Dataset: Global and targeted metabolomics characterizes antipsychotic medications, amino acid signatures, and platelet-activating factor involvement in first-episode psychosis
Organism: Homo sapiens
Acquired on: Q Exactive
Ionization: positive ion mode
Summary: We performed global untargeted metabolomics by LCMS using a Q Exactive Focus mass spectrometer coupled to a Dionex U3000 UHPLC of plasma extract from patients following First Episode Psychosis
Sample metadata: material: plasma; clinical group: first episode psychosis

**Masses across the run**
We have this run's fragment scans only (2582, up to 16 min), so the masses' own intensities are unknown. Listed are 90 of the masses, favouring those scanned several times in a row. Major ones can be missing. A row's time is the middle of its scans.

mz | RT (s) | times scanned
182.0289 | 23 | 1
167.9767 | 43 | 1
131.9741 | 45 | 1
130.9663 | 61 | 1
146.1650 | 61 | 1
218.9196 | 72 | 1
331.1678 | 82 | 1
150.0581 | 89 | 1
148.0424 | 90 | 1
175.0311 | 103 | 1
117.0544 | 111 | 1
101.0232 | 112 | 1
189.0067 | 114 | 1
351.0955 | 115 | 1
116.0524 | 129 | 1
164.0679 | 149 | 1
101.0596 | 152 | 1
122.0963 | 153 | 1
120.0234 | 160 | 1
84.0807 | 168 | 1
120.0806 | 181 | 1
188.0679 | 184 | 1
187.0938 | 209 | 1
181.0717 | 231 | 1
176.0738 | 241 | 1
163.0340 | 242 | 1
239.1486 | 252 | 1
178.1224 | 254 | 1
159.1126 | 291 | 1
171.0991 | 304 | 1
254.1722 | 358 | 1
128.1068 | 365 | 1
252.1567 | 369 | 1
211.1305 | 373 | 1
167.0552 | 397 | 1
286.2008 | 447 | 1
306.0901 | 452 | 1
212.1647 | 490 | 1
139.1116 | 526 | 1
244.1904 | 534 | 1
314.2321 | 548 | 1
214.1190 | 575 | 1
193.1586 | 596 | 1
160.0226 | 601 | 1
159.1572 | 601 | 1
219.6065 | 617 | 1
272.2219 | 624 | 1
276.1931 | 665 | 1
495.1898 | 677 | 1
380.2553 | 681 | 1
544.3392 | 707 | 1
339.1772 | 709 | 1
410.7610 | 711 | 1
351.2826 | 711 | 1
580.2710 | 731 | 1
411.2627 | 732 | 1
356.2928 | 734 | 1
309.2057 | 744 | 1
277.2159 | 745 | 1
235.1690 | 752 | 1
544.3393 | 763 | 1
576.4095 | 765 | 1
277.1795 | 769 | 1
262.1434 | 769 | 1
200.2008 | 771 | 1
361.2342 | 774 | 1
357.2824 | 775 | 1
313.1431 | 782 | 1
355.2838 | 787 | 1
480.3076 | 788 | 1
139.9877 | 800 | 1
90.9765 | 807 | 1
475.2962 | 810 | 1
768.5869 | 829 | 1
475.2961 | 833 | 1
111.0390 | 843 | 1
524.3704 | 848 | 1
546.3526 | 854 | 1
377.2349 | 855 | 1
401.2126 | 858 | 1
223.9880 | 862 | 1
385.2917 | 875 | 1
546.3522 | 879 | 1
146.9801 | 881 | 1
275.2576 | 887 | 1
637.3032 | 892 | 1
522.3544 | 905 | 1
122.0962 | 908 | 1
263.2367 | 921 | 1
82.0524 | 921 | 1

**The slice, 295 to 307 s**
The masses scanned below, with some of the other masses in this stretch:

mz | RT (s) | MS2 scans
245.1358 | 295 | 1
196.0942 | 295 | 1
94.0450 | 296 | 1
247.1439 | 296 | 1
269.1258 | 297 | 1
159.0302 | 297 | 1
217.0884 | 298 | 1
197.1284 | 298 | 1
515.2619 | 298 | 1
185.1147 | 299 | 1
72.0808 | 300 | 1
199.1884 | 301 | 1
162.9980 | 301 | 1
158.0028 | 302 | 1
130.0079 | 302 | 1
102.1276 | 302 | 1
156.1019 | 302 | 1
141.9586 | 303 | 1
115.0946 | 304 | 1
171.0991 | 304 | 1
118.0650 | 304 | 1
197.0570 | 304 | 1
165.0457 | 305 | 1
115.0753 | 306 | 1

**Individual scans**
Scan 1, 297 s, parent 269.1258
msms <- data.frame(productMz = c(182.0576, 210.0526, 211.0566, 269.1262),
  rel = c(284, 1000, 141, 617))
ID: [M+Na]+ of C14H18N2O2, probably Hypaphorine, C[N+](C)(C)C(Cc1c[nH]c2ccccc12)C(=O)O. Confidence 0.81.
Peak assignments: m/z 182.0576 C10H9NNaO+ (loss of C4H9NO) | m/z 210.0526 C11H9NNaO2+ (loss of C3H9N) | m/z 269.1262 precursor
Structure candidates, most likely first: Hypaphorine, C[N+](C)(C)C(Cc1c[nH]c2ccccc12)C(=O)O as [M+Na]+ 81% | 3-(1H-indol-3-yl)-2-(propylamino)propanoic acid, CCCNC(Cc1c[nH]c2ccccc12)C(=O)O as [M+Na]+ 7% | not listed 12%

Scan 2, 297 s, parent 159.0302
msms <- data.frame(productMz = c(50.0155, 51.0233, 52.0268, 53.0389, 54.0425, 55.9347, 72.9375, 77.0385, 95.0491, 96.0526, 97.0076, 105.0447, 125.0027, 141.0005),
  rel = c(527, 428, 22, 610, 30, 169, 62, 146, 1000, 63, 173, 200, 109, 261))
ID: Ion formula C6H8NO2S+; adduct and structure open. Confidence 0.98. Class: Benzene and substituted derivatives. The selected precursor is its M+1 isotope peak.

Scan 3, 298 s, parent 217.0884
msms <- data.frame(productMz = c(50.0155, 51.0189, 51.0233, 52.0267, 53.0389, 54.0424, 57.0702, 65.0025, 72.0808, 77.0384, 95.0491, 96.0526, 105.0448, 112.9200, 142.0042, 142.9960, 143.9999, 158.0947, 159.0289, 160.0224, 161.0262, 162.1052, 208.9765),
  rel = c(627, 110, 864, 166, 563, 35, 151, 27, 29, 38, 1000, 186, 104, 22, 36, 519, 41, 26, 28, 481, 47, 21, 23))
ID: Tentative formulas, best first: C10H17O3S+ 0.20. Low-mass fragments fit 95.0491 C6H7O+, 57.0702 C4H9+, 53.0389 C4H5+, 51.0233 C4H3+.

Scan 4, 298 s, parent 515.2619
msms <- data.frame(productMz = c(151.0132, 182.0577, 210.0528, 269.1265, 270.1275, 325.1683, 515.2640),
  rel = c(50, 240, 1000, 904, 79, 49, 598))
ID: Comes out with scan 1, and the two masses fit one molecule, C14H18N2O2, as [M+Na]+ there and [2M+Na]+ here. So this ion is probably C28H36N4NaO4+.
Peak assignments: m/z 182.0577 C10H9NNaO+ | m/z 210.0528 C11H9NNaO2+ | m/z 269.1265 C14H18N2NaO2+ | m/z 515.2640 precursor

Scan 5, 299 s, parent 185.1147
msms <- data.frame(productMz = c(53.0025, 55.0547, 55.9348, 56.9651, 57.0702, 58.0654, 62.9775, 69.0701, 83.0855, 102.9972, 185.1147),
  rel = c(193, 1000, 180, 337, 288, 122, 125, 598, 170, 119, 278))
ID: Low-mass fragments fit 57.0702 C4H9+.

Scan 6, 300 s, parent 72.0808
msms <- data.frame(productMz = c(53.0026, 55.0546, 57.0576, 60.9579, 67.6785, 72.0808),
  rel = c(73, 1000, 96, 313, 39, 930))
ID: Ion formula C4H10N+; adduct and structure open. Confidence 1.00.
Peak assignments: m/z 55.0546 C4H7+ (loss of NH3) | m/z 72.0808 precursor

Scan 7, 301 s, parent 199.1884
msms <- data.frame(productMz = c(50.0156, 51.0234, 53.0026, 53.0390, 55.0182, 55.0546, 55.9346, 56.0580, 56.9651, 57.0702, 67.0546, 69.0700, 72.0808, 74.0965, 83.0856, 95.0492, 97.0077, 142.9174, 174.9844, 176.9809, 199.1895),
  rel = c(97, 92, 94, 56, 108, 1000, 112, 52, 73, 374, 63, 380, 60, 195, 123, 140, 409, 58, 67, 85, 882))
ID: C12H24NO+; most likely C12H23NO as [M+H]+. No structure assigned. The selected precursor is its M+1 isotope peak. Confidence 0.87.

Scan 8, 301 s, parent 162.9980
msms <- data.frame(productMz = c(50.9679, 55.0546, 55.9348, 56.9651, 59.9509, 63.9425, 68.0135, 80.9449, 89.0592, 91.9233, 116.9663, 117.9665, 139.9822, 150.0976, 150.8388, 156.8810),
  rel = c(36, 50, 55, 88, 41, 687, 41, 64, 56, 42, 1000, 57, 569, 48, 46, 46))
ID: Likely inorganic or metal-containing ion. Confidence 0.80.

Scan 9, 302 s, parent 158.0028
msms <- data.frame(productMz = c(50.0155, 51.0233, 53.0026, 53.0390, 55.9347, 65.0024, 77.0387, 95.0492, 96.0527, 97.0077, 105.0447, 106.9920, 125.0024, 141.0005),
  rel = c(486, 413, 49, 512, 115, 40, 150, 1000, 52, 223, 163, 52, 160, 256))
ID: Not annotated.

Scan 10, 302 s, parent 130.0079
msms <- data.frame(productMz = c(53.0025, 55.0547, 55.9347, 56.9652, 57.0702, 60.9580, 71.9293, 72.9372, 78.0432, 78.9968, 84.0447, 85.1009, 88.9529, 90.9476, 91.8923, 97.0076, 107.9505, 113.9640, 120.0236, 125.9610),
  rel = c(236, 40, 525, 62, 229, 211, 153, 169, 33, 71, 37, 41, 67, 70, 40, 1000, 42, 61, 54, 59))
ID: Likely inorganic or metal-containing ion. Confidence 0.80.

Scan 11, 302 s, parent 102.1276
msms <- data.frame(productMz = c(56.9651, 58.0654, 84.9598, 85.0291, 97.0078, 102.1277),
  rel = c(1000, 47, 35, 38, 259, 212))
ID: Best ion formula, uncertain: C6H16N+. A better scan would help confirm this. Some main peaks are unassigned, so the spectrum may be mixed.

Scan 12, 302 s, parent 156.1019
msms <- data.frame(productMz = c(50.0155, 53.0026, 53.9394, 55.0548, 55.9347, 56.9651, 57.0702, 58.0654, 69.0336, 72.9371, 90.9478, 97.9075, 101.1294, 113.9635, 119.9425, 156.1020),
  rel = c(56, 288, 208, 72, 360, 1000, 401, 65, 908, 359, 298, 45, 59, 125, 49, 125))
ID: Best ion formula, uncertain: C8H14NO2+. Some main peaks are unassigned, so the spectrum may be mixed.

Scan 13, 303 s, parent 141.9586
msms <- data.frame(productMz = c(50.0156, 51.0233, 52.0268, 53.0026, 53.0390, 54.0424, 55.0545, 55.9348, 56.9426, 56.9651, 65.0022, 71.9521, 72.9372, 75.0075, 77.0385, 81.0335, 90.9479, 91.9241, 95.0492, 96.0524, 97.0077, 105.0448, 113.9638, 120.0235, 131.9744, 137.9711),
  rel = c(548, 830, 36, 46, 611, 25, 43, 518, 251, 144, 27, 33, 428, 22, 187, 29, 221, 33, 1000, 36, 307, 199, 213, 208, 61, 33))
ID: Probably not a sample metabolite as such: iron adduct ion, FeC3H4NO2+. Confidence 0.97.

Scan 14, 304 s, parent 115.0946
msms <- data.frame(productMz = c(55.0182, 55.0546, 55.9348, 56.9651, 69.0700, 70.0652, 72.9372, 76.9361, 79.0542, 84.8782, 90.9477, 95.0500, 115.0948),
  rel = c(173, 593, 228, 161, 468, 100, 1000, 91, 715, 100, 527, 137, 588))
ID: Ion formula C6H12NO+; adduct and structure open. The selected precursor is its M+1 isotope peak.

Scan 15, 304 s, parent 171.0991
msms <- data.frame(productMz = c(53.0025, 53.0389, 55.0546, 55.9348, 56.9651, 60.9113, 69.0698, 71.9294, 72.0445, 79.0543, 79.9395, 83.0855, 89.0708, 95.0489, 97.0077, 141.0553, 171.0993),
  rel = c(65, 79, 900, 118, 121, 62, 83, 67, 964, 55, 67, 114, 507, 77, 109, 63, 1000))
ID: Not annotated.

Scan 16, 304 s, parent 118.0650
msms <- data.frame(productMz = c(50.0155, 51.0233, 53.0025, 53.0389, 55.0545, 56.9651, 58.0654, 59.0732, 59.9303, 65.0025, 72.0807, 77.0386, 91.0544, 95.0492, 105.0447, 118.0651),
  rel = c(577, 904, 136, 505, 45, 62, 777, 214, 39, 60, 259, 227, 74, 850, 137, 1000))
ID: Ion formula C8H8N+; adduct and structure open.

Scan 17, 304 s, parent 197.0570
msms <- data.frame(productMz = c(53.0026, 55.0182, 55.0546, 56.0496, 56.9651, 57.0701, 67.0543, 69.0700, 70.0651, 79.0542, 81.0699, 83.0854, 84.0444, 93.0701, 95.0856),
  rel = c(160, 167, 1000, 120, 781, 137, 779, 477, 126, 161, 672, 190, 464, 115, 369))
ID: Low-mass fragments fit 93.0701 C7H9+, 84.0444 C4H6NO+, 83.0854 C6H11+, 79.0542 C6H7+, 70.0651 C4H8N+, 69.0700 C5H9+, 67.0543 C5H7+, 57.0701 C4H9+, 56.0496 C3H6N+, 55.0546 C4H7+, 55.0182 C3H3O+.

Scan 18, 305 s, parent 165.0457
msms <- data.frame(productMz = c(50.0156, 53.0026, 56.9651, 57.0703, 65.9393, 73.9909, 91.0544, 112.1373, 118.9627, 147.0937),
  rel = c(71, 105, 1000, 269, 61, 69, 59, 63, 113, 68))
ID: Low-mass fragments fit 91.0544 C7H7+.

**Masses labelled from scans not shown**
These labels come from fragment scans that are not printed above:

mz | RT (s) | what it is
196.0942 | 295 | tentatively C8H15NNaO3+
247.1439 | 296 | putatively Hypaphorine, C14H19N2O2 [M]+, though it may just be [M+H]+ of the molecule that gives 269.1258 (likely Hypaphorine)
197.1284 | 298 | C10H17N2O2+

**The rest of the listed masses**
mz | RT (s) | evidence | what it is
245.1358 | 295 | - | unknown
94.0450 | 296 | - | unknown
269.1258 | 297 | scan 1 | likely Hypaphorine, C14H18N2O2 [M+Na]+
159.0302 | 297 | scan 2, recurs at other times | perhaps an isotope peak of C6H8NO2S+ (perhaps background, or a peak's tail)
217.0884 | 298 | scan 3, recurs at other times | unknown (perhaps background, or a peak's tail)
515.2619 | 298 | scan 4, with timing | probably [2M+Na]+ of the molecule that gives 269.1258 (likely Hypaphorine)
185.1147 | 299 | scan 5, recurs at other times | unknown (perhaps background, or a peak's tail)
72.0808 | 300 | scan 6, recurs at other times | C4H10N+ (perhaps background, or a peak's tail)
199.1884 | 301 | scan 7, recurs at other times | perhaps an isotope peak of C12H24NO+ (perhaps background, or a peak's tail)
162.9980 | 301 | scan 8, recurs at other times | probably an inorganic or metal-containing ion (perhaps background, or a peak's tail)
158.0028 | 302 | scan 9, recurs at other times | unknown (perhaps background, or a peak's tail)
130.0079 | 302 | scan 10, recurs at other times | probably an inorganic or metal-containing ion (perhaps background, or a peak's tail)
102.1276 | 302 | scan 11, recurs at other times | tentatively C6H16N+ (the spectrum may be mixed) (perhaps background, or a peak's tail)
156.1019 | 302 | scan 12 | tentatively C8H14NO2+ (the spectrum may be mixed)
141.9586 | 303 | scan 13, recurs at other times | probably an iron adduct ion (perhaps background, or a peak's tail)
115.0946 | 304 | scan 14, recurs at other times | perhaps an isotope peak of C6H12NO+ (perhaps background, or a peak's tail)
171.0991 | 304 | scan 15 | unknown
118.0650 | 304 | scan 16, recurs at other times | probably C8H8N+ (perhaps background, or a peak's tail)
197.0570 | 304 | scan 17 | unknown
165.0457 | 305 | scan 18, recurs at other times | unknown (perhaps background, or a peak's tail)
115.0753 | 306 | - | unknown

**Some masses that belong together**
- At 297 s, 2 masses probably come from one molecule, likely Hypaphorine (C14H18N2O2): 269.1258 [M+Na]+ and 515.2619 [2M+Na]+.